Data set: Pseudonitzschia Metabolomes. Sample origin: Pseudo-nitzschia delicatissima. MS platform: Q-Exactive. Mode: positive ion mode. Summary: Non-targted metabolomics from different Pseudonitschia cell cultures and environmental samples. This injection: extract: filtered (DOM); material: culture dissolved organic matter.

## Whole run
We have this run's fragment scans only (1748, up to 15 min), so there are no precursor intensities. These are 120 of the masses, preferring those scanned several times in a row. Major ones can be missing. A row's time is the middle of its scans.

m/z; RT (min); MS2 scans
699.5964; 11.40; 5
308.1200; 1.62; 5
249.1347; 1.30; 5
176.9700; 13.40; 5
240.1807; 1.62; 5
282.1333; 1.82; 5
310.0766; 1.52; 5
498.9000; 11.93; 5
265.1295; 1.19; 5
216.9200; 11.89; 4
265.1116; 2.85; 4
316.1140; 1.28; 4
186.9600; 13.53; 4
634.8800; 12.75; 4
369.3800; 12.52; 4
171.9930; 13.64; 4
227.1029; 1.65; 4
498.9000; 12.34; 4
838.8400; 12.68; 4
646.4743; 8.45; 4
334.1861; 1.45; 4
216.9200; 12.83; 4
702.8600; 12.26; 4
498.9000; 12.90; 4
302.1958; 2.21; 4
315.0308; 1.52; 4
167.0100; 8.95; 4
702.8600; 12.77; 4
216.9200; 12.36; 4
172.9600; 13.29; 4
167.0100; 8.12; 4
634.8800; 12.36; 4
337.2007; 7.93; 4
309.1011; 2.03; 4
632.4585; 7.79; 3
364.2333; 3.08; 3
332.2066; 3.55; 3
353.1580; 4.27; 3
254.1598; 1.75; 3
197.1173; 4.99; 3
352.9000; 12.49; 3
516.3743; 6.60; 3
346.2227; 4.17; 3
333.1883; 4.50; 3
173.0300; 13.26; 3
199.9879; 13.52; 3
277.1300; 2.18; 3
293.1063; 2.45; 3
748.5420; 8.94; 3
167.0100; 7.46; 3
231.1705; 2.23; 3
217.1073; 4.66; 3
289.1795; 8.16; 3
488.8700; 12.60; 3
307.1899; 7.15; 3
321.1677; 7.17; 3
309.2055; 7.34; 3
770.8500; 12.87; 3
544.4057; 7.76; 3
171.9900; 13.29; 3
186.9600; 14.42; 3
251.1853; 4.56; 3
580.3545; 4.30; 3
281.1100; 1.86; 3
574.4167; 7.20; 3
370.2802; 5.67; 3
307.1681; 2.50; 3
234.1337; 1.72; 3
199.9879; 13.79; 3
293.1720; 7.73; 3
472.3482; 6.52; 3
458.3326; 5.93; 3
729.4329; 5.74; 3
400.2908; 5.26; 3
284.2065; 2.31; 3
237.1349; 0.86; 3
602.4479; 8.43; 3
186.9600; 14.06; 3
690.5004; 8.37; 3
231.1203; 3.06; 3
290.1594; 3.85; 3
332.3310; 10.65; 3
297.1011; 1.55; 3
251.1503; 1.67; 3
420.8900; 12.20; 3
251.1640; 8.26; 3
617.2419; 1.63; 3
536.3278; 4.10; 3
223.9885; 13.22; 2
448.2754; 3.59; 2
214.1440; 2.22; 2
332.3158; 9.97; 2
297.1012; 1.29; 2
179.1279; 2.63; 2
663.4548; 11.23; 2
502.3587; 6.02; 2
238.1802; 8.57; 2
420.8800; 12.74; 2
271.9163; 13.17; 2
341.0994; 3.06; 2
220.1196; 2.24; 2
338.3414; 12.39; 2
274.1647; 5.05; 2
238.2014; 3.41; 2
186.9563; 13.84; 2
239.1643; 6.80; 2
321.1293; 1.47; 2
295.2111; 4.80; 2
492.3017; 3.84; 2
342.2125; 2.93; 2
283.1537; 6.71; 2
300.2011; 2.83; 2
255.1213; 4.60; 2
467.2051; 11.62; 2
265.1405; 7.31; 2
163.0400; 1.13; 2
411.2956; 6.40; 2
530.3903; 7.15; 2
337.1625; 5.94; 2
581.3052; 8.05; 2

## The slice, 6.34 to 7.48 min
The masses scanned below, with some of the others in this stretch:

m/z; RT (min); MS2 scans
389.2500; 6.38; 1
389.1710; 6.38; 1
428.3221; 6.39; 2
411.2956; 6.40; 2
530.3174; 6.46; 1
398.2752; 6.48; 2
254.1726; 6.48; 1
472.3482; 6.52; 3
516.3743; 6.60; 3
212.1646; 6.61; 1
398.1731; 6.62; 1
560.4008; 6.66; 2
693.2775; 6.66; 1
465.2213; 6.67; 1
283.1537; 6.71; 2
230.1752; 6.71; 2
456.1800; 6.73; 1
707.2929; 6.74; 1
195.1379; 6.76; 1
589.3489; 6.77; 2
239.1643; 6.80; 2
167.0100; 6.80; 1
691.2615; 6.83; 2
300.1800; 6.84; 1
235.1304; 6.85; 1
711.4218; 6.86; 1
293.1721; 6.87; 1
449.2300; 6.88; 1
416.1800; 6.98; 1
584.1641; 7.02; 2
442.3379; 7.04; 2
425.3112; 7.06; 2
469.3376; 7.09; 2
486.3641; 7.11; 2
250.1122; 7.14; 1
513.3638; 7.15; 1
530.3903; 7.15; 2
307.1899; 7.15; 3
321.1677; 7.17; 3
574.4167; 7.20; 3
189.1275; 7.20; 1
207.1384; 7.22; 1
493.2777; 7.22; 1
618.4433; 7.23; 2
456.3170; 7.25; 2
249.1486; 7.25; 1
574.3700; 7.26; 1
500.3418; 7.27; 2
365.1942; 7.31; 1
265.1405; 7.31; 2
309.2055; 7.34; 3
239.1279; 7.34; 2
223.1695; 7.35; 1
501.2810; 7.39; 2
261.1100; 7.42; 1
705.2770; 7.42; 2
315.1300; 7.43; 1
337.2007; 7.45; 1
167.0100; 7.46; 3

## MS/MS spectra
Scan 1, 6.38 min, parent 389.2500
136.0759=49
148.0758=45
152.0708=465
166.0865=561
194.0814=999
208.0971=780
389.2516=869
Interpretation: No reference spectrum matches. No formula scored well. By mass alone: 152.0708 C8H10NO2+.

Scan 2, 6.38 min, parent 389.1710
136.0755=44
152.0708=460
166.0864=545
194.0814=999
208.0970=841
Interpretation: Ion C20H25N2O6+, likely [M+H]+ of C20H24N2O6; structure open. Estimated probability 0.87.
Ranked candidates for C20H24N2O6 [M+H]+:
45% COC(=O)CCc1c(Cc2[nH]c(C=O)c(C)c2CCC(=O)O)[nH]c(C=O)c1C
55% something else
Peaks:
m/z 208.0970 C11H14NO3+ (loss of C9H11NO3)
m/z 194.0814 C10H12NO3+ (loss of C10H13NO3)
m/z 166.0864 C9H12NO2+
m/z 152.0708 C8H10NO2+
m/z 136.0755 C8H10NO+

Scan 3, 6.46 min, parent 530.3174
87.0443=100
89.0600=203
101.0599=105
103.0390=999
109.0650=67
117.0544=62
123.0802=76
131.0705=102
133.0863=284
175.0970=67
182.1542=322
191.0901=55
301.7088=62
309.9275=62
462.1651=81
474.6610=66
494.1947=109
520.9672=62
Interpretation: Ion formula C23H48NO12+; adduct and structure open. Estimated probability 0.99. Class: Carboxylic acids and derivatives.
Peaks:
m/z 182.1542 C11H20NO+
m/z 175.0970 C8H15O4+
m/z 133.0863 C6H13O3+
m/z 131.0705 C6H11O3+
m/z 123.0802 C8H11O+
m/z 117.0544 C5H9O3+
m/z 109.0650 C7H9O+
m/z 103.0390 C4H7O3+
m/z 101.0599 C5H9O2+
m/z 89.0600 C4H9O2+
m/z 87.0443 C4H7O2+

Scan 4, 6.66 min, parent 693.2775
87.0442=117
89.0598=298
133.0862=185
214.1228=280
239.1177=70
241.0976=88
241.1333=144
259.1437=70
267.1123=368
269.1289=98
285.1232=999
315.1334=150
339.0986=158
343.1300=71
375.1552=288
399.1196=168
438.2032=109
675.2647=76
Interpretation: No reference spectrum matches. Candidate ion formulas, none certain: C35H41N4O11+ 0.23; C38H42N2NaO9+ 0.19. By mass alone: 133.0862 C6H13O3+, 89.0598 C4H9O2+, 87.0442 C4H7O2+. Possible markers: 133.0862 (polyethylene glycol unit), 89.0598 (polyethylene glycol unit).

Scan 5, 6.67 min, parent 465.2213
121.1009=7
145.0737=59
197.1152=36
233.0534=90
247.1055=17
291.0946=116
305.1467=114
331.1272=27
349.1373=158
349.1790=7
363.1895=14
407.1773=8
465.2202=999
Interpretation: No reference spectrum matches. Candidate ion formulas, none certain: C21H34N2NaO8+ 0.15.

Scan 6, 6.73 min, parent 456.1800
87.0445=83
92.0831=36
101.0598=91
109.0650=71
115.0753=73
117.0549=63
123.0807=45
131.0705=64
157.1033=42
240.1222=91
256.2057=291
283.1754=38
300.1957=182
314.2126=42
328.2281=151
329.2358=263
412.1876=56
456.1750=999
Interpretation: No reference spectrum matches. No formula scored well. By mass alone: 131.0705 C6H11O3+, 123.0807 C8H11O+, 117.0549 C5H9O3+, 115.0753 C6H11O2+, 109.0650 C7H9O+, 101.0598 C5H9O2+, 87.0445 C4H7O2+.

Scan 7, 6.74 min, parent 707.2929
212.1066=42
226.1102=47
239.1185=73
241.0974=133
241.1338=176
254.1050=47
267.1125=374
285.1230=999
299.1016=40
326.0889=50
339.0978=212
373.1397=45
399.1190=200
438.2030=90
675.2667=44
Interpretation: Tentative composition C36H43N4O11+. Estimated probability 0.61.
Peaks:
m/z 675.2667 C35H39N4O10+ (loss of CH4O)
m/z 438.2030 C24H28N3O5+
m/z 399.1190 C20H19N2O7+
m/z 373.1397 C19H21N2O6+
m/z 339.0978 C18H15N2O5+
m/z 285.1230 C16H17N2O3+
m/z 267.1125 C16H15N2O2+
m/z 241.1338 C15H17N2O+
m/z 241.0974 C14H13N2O2+
m/z 239.1185 C15H15N2O+
m/z 212.1066 C14H14NO+

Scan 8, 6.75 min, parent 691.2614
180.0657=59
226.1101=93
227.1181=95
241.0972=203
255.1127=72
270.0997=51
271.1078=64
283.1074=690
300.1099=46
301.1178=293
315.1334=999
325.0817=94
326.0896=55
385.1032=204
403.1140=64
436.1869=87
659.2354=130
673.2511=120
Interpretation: Tentative composition C35H39N4O11+. Estimated probability 0.67.
Peaks:
m/z 673.2511 C35H37N4O10+ (loss of H2O)
m/z 659.2354 C34H35N4O10+ (loss of CH4O)
m/z 436.1869 C24H26N3O5+
m/z 403.1140 C19H19N2O8+
m/z 385.1032 C19H17N2O7+
m/z 325.0817 C17H13N2O5+
m/z 315.1334 C17H19N2O4+
m/z 301.1178 C16H17N2O4+
m/z 283.1074 C16H15N2O3+
m/z 271.1078 C15H15N2O3+
m/z 255.1127 C15H15N2O2+
m/z 241.0972 C14H13N2O2+
m/z 227.1181 C14H15N2O+
m/z 180.0657 C9H10NO3+

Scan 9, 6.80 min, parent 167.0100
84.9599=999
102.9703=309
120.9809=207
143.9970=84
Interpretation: Reads as calcium adduct ion (CaC3H8N2O2Na+). Estimated probability 0.86.

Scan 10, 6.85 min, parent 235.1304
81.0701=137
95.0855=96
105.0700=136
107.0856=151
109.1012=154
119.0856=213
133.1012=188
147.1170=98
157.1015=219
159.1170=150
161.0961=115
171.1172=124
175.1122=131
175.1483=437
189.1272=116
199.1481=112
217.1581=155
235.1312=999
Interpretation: Tentative composition C12H20NaO3+. Estimated probability 0.78.
Peaks:
m/z 235.1312 precursor
m/z 175.1122 C12H15O+
m/z 161.0961 C11H13O+
m/z 159.1170 C12H15+
m/z 157.1015 C12H13+
m/z 147.1170 C11H15+
m/z 133.1012 C10H13+
m/z 119.0856 C9H11+
m/z 109.1012 C8H13+ (loss of C4H7NaO3)
m/z 107.0856 C8H11+ (loss of C4H9NaO3)
m/z 105.0700 C8H9+
m/z 95.0855 C7H11+ (loss of C5H9NaO3)
m/z 81.0701 C6H9+ (loss of C6H11NaO3)

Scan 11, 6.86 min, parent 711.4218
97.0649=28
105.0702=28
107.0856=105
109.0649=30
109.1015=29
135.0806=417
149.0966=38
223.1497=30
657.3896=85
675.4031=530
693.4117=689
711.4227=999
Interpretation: Tentative composition C40H59N2O9+. Estimated probability 0.58.
Peaks:
m/z 711.4227 precursor
m/z 693.4117 C40H57N2O8+ (loss of H2O)
m/z 675.4031 C40H55N2O7+ (loss of 2 H2O)
m/z 657.3896 C40H53N2O6+ (loss of 3 H2O)
m/z 149.0966 C10H13O+
m/z 135.0806 C9H11O+
m/z 109.1015 C8H13+
m/z 109.0649 C7H9O+
m/z 107.0856 C8H11+
m/z 105.0702 C8H9+
m/z 97.0649 C6H9O+

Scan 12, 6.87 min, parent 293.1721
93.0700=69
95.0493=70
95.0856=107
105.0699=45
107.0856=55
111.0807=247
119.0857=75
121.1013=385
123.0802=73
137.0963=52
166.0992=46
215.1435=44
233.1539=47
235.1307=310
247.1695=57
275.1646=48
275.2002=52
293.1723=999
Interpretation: Ion C15H26NaO4+, likely [M+Na]+ of C15H26O4; structure open. Estimated probability 0.88.
Peaks:
m/z 293.1723 precursor
m/z 235.1307 C12H20NaO3+ (loss of C3H6O)
m/z 233.1539 C15H21O2+
m/z 215.1435 C15H19O+
m/z 166.0992 C10H14O2+•
m/z 137.0963 C9H13O+ (loss of C6H13NaO3)
m/z 123.0802 C8H11O+ (loss of C7H15NaO3)
m/z 121.1013 C9H13+ (loss of C6H13NaO4)
m/z 119.0857 C9H11+
m/z 111.0807 C7H11O+ (loss of C8H15NaO3)
m/z 107.0856 C8H11+ (loss of C7H15NaO4)
m/z 105.0699 C8H9+
m/z 95.0856 C7H11+ (loss of C8H15NaO4)
m/z 95.0493 C6H7O+ (loss of C9H19NaO3)
m/z 93.0700 C7H9+

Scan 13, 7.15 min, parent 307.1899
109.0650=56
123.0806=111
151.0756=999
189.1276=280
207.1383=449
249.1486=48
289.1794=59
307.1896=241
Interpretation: Ion formula C18H27O4+; adduct and structure open. Estimated probability 0.97.
Peaks:
m/z 307.1896 precursor
m/z 289.1794 C18H25O3+ (loss of H2O)
m/z 249.1486 C15H21O3+ (loss of C3H6O)
m/z 207.1383 C13H19O2+ (loss of C5H8O2)
m/z 189.1276 C13H17O+ (loss of C5H10O3)
m/z 151.0756 C9H11O2+ (loss of C9H16O2)
m/z 123.0806 C8H11O+ (loss of C10H16O3)
m/z 109.0650 C7H9O+ (loss of C11H18O3)

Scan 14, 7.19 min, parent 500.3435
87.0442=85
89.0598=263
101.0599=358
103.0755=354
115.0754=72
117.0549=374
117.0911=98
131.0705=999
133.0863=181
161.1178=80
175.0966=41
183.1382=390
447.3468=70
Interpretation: Ion C23H50NO10+, likely [M+NH4]+ of C23H46O10; structure open. Estimated probability 0.89.
Peaks:
m/z 183.1382 C11H19O2+
m/z 175.0966 C8H15O4+
m/z 161.1178 C8H17O3+
m/z 133.0863 C6H13O3+
m/z 131.0705 C6H11O3+
m/z 117.0911 C6H13O2+
m/z 117.0549 C5H9O3+
m/z 115.0754 C6H11O2+
m/z 103.0755 C5H11O2+
m/z 101.0599 C5H9O2+
m/z 89.0598 C4H9O2+
m/z 87.0442 C4H7O2+

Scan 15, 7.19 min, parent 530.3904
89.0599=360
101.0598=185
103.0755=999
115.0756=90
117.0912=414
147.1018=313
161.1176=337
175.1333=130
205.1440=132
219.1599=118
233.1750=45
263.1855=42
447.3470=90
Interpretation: Ion C25H56NO10+, likely [M+NH4]+ of C25H52O10; structure open. Estimated probability 0.97. Class: Organooxygen compounds.
Peaks:
m/z 263.1855 C13H27O5+
m/z 233.1750 C12H25O4+
m/z 219.1599 C11H23O4+
m/z 205.1440 C10H21O4+
m/z 175.1333 C9H19O3+
m/z 161.1176 C8H17O3+
m/z 147.1018 C7H15O3+
m/z 117.0912 C6H13O2+
m/z 115.0756 C6H11O2+
m/z 103.0755 C5H11O2+
m/z 101.0598 C5H9O2+
m/z 89.0599 C4H9O2+

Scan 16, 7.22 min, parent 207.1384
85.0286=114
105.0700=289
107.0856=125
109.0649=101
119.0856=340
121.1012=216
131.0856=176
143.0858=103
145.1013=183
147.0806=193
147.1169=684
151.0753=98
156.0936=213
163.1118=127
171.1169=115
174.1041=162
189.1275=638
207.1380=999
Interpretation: Ion formula C13H19O2+; adduct and structure open. Estimated probability 1.00.
Peaks:
m/z 207.1380 precursor
m/z 189.1275 C13H17O+ (loss of H2O)
m/z 174.1041 C12H14O+•
m/z 171.1169 C13H15+ (loss of 2 H2O)
m/z 163.1118 C11H15O+ (loss of C2H4O)
m/z 156.0936 C12H12+•
m/z 151.0753 C9H11O2+ (loss of C4H8)
m/z 147.1169 C11H15+ (loss of C2H4O2)
m/z 147.0806 C10H11O+ (loss of C3H8O)
m/z 145.1013 C11H13+ (loss of C2H6O2)
m/z 143.0858 C11H11+
m/z 131.0856 C10H11+ (loss of C3H8O2)
m/z 121.1012 C9H13+ (loss of C4H6O2)
m/z 119.0856 C9H11+ (loss of C4H8O2)
m/z 109.0649 C7H9O+ (loss of C6H10O)
m/z 107.0856 C8H11+ (loss of C5H8O2)
m/z 105.0700 C8H9+ (loss of C5H10O2)
m/z 85.0286 C4H5O2+ (loss of C9H14)

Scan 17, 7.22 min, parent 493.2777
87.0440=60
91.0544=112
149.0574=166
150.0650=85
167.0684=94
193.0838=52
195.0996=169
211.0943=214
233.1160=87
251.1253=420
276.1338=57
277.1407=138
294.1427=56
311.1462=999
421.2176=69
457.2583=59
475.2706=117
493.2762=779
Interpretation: Tentative composition C25H42NaO8+. Estimated probability 0.84.
Peaks:
m/z 493.2762 precursor
m/z 311.1462 C14H24NaO6+ (loss of C11H18O2)
m/z 277.1407 C14H22NaO4+
m/z 251.1253 C12H20NaO4+
m/z 233.1160 C12H18NaO3+
m/z 211.0943 C9H16NaO4+
m/z 195.0996 C9H16NaO3+
m/z 193.0838 C9H14NaO3+
m/z 167.0684 C7H12NaO3+
m/z 149.0574 C7H10NaO2+
m/z 91.0544 C7H7+
m/z 87.0440 C4H7O2+

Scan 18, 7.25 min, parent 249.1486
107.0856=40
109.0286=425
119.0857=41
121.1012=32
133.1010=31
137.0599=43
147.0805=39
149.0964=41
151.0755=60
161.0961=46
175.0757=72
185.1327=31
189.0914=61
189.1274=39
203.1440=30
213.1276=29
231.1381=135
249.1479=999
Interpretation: Ion C15H21O3+, likely [M+H]+ of C15H20O3; structure open. Estimated probability 0.84.
Peaks:
m/z 249.1479 precursor
m/z 231.1381 C15H19O2+ (loss of H2O)
m/z 213.1276 C15H17O+ (loss of 2 H2O)
m/z 203.1440 C14H19O+ (loss of CH2O2)
m/z 189.1274 C13H17O+ (loss of C2H4O2)
m/z 189.0914 C12H13O2+ (loss of C3H8O)
m/z 185.1327 C14H17+ (loss of CH2O2 + H2O)
m/z 175.0757 C11H11O2+ (loss of C4H10O)
m/z 161.0961 C11H13O+ (loss of C4H8O2)
m/z 151.0755 C9H11O2+ (loss of C6H10O)
m/z 149.0964 C10H13O+ (loss of C5H8O2)
m/z 147.0805 C10H11O+ (loss of C5H10O2)
m/z 137.0599 C8H9O2+ (loss of C7H12O)
m/z 133.1010 C10H13+ (loss of C5H8O3)
m/z 121.1012 C9H13+ (loss of C6H8O3)
m/z 119.0857 C9H11+ (loss of C6H10O3)
m/z 109.0286 C6H5O2+ (loss of C9H16O)
m/z 107.0856 C8H11+ (loss of C7H10O3)

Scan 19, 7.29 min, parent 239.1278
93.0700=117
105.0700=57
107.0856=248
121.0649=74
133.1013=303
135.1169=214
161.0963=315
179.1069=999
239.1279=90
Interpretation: Ion C13H19O4+, likely [M+H]+ of C13H18O4; structure open. Estimated probability 0.98.
Ranked candidates for C13H18O4 [M+H]+:
17% CC(=O)OC1CC(C)(C)C2=CC(=O)OC2(C)C1 (in silico)
8% CC(=O)OC1CCC2(C)OC(=O)C=C2C1(C)C
75% something else
Peaks:
m/z 239.1279 precursor
m/z 179.1069 C11H15O2+ (loss of C2H4O2)
m/z 161.0963 C11H13O+ (loss of C2H6O3)
m/z 135.1169 C10H15+ (loss of C3H4O4)
m/z 133.1013 C10H13+ (loss of C3H6O4)
m/z 121.0649 C8H9O+ (loss of C5H10O3)
m/z 107.0856 C8H11+ (loss of C5H8O4)
m/z 105.0700 C8H9+ (loss of C5H10O4)
m/z 93.0700 C7H9+ (loss of C6H10O4)

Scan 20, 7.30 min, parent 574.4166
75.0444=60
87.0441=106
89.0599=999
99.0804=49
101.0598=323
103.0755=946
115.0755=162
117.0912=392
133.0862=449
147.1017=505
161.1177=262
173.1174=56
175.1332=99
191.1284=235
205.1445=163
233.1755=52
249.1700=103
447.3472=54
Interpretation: Ion C27H60NO11+, likely [M+NH4]+ of C27H56O11; structure open. Estimated probability 0.97.
Peaks:
m/z 249.1700 C12H25O5+
m/z 233.1755 C12H25O4+
m/z 205.1445 C10H21O4+
m/z 191.1284 C9H19O4+
m/z 175.1332 C9H19O3+
m/z 173.1174 C9H17O3+
m/z 161.1177 C8H17O3+
m/z 147.1017 C7H15O3+
m/z 133.0862 C6H13O3+
m/z 117.0912 C6H13O2+
m/z 115.0755 C6H11O2+
m/z 103.0755 C5H11O2+
m/z 101.0598 C5H9O2+
m/z 99.0804 C6H11O+
m/z 89.0599 C4H9O2+
m/z 87.0441 C4H7O2+
m/z 75.0444 C3H7O2+

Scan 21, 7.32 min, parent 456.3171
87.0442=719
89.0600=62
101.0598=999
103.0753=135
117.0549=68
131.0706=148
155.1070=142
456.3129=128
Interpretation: Ion C21H46NO9+, likely [M+NH4]+ of C21H42O9; structure open. Estimated probability 0.93.
Peaks:
m/z 456.3129 precursor
m/z 155.1070 C9H15O2+
m/z 131.0706 C6H11O3+
m/z 117.0549 C5H9O3+
m/z 103.0753 C5H11O2+
m/z 101.0598 C5H9O2+
m/z 89.0600 C4H9O2+
m/z 87.0442 C4H7O2+

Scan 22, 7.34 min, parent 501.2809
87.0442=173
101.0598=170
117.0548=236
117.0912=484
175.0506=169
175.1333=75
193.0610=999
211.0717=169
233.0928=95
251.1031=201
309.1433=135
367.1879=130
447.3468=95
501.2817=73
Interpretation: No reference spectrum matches. No formula scored well. By mass alone: 117.0912 C6H13O2+, 117.0548 C5H9O3+, 101.0598 C5H9O2+, 87.0442 C4H7O2+.

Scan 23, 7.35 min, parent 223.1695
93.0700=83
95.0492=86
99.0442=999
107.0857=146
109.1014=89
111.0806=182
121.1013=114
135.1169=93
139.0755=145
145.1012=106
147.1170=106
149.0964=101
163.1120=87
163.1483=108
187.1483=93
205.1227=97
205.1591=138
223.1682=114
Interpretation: Ion C14H23O2+, likely [M+H]+ of C14H22O2; structure open. Estimated probability 0.80.
Peaks:
m/z 223.1682 precursor
m/z 205.1591 C14H21O+ (loss of H2O)
m/z 187.1483 C14H19+ (loss of 2 H2O)
m/z 163.1483 C12H19+ (loss of C2H4O2)
m/z 163.1120 C11H15O+ (loss of C3H8O)
m/z 149.0964 C10H13O+ (loss of C4H10O)
m/z 147.1170 C11H15+ (loss of C3H8O2)
m/z 145.1012 C11H13+
m/z 139.0755 C8H11O2+ (loss of C6H12)
m/z 135.1169 C10H15+ (loss of C4H8O2)
m/z 121.1013 C9H13+ (loss of C5H10O2)
m/z 111.0806 C7H11O+ (loss of C7H12O)
m/z 109.1014 C8H13+ (loss of C6H10O2)
m/z 107.0857 C8H11+ (loss of C6H12O2)
m/z 99.0442 C5H7O2+ (loss of C9H16)
m/z 95.0492 C6H7O+ (loss of C8H16O)
m/z 93.0700 C7H9+ (loss of C7H14O2)

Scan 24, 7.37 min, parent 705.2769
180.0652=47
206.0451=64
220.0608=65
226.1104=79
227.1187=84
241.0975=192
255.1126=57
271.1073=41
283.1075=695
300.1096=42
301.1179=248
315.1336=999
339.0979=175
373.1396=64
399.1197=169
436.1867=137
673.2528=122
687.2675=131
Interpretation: Ion C36H41N4O11+, likely [M+H]+ of C36H40N4O11; structure open. Estimated probability 0.85.
Peaks:
m/z 687.2675 C36H39N4O10+ (loss of H2O)
m/z 673.2528 C35H37N4O10+ (loss of CH4O)
m/z 436.1867 C24H26N3O5+
m/z 399.1197 C20H19N2O7+
m/z 373.1396 C19H21N2O6+
m/z 339.0979 C18H15N2O5+
m/z 315.1336 C17H19N2O4+
m/z 301.1179 C16H17N2O4+
m/z 283.1075 C16H15N2O3+
m/z 271.1073 C15H15N2O3+
m/z 255.1126 C15H15N2O2+
m/z 241.0975 C14H13N2O2+
m/z 227.1187 C14H15N2O+
m/z 220.0608 C11H10NO4+
m/z 206.0451 C10H8NO4+
m/z 180.0652 C9H10NO3+

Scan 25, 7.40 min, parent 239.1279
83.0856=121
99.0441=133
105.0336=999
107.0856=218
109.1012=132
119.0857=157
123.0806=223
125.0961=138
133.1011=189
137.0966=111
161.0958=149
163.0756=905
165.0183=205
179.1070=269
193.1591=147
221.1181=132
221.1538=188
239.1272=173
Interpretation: Ion C13H19O4+, likely [M+H]+ of C13H18O4; structure open. Estimated probability 0.96. Class: Benzene and substituted derivatives.
Peaks:
m/z 239.1272 precursor
m/z 221.1181 C13H17O3+ (loss of H2O)
m/z 179.1070 C11H15O2+ (loss of C2H4O2)
m/z 163.0756 C10H11O2+ (loss of C3H8O2)
m/z 161.0958 C11H13O+ (loss of C2H6O3)
m/z 137.0966 C9H13O+ (loss of C4H6O3)
m/z 133.1011 C10H13+ (loss of C3H6O4)
m/z 125.0961 C8H13O+ (loss of C5H6O3)
m/z 123.0806 C8H11O+ (loss of C5H8O3)
m/z 119.0857 C9H11+ (loss of C4H8O4)
m/z 109.1012 C8H13+ (loss of C5H6O4)
m/z 107.0856 C8H11+ (loss of C5H8O4)
m/z 105.0336 C7H5O+ (loss of C6H14O3)
m/z 99.0441 C5H7O2+ (loss of C8H12O2)
m/z 83.0856 C6H11+ (loss of C7H8O4)

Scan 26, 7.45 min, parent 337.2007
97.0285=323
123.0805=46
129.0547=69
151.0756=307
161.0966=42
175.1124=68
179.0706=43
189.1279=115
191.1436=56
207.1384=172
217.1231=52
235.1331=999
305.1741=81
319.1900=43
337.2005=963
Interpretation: Ion C19H29O5+, likely [M+H]+ of C19H28O5; structure open. Estimated probability 0.83.
Peaks:
m/z 337.2005 precursor
m/z 319.1900 C19H27O4+ (loss of H2O)
m/z 305.1741 C18H25O4+ (loss of CH4O)
m/z 235.1331 C14H19O3+ (loss of C5H10O2)
m/z 217.1231 C14H17O2+ (loss of C5H12O3)
m/z 207.1384 C13H19O2+ (loss of C6H10O3)
m/z 191.1436 C13H19O+ (loss of C6H10O4)
m/z 189.1279 C13H17O+ (loss of C6H12O4)
m/z 179.0706 C10H11O3+ (loss of C9H18O2)
m/z 175.1124 C12H15O+ (loss of C7H14O4)
m/z 161.0966 C11H13O+ (loss of C8H16O4)
m/z 151.0756 C9H11O2+ (loss of C10H18O3)
m/z 129.0547 C6H9O3+
m/z 123.0805 C8H11O+
m/z 97.0285 C5H5O2+

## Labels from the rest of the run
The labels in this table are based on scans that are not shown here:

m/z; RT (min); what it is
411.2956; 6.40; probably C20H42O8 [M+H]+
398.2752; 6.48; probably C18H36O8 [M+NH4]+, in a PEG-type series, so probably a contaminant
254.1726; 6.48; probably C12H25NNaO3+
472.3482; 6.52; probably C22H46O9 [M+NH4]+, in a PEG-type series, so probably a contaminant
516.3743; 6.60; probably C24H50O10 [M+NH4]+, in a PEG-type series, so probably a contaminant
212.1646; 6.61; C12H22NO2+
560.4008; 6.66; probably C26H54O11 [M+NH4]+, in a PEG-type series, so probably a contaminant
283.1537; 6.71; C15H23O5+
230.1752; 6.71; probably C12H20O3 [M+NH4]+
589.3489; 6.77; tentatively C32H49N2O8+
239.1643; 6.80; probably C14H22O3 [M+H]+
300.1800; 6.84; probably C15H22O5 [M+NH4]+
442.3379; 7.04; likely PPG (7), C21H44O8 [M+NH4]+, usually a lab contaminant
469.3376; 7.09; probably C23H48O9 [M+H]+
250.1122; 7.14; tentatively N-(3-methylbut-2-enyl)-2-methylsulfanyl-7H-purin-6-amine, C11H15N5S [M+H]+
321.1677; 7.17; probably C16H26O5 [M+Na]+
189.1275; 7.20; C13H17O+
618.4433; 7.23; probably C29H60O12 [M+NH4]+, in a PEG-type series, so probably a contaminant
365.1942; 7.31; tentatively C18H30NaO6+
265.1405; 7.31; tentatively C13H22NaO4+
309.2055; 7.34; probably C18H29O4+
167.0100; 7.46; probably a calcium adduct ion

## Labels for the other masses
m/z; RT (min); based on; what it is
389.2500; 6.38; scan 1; unassigned
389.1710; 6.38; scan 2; probably C20H24N2O6 [M+H]+
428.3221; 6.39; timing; probably [M+NH4]+ of the molecule that gives 411.2956 (C20H42O8)
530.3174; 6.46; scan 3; C23H48NO12+
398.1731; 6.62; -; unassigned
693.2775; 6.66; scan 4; unassigned
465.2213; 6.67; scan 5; unassigned
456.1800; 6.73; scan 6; unassigned
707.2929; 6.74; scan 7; tentatively C36H43N4O11+
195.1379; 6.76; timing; probably [M+H-H2O]+ of the molecule that gives 230.1752 (C12H20O3)
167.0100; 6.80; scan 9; probably a calcium adduct ion
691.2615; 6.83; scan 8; tentatively C35H39N4O11+
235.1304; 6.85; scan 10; tentatively C12H20NaO3+
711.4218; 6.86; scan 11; tentatively C40H59N2O9+
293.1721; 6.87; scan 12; probably C15H26O4 [M+Na]+
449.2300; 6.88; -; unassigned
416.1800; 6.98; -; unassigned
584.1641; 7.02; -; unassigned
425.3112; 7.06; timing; probably [M+H]+ of the molecule that gives 442.3379 (likely PPG (7)), usually a lab contaminant
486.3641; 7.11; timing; probably [M+NH4]+ of the molecule that gives 469.3376 (C23H48O9)
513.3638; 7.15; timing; probably [M+H]+ of the molecule that gives 530.3903 (C25H52O10), in a PEG-type series, so probably a contaminant
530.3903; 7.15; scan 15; probably C25H52O10 [M+NH4]+, in a PEG-type series, so probably a contaminant
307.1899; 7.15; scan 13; C18H27O4+
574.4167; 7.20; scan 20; probably C27H56O11 [M+NH4]+, in a PEG-type series, so probably a contaminant
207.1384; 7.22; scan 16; C13H19O2+
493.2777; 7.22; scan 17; tentatively C25H42NaO8+
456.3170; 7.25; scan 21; probably C21H42O9 [M+NH4]+
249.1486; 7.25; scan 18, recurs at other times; probably C15H20O3 [M+H]+ (perhaps background, or a peak's tail)
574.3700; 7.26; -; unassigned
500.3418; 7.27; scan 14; probably C23H46O10 [M+NH4]+
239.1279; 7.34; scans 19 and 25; probably C13H18O4 [M+H]+
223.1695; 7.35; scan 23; probably C14H22O2 [M+H]+
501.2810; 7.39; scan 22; unassigned
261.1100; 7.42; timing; probably [M+Na]+ of the molecule that gives 239.1279 (C13H18O4)
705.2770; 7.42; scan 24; probably C36H40N4O11 [M+H]+
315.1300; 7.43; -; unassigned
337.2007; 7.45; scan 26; probably C19H28O5 [M+H]+

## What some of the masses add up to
- At 6.40 min, 2 masses probably come from one molecule, C20H42O8: 411.2956 [M+H]+ and 428.3221 [M+NH4]+.
- At 6.71 min, 2 masses probably come from one molecule, C12H20O3: 230.1752 [M+NH4]+ and 195.1379 [M+H-H2O]+.
- At 7.04 min, 2 masses probably come from one molecule, likely PPG (7) (C21H44O8), usually a lab contaminant: 442.3379 [M+NH4]+ and 425.3112 [M+H]+.
- At 7.09 min, 2 masses probably come from one molecule, C23H48O9: 469.3376 [M+H]+ and 486.3641 [M+NH4]+.
- At 7.15 min, 2 masses probably come from one molecule, C25H52O10, in a PEG-type series, so probably a contaminant: 530.3903 [M+NH4]+ and 513.3638 [M+H]+.
- At 7.34 min, 2 masses probably come from one molecule, C13H18O4: 239.1279 [M+H]+ and 261.1100 [M+Na]+.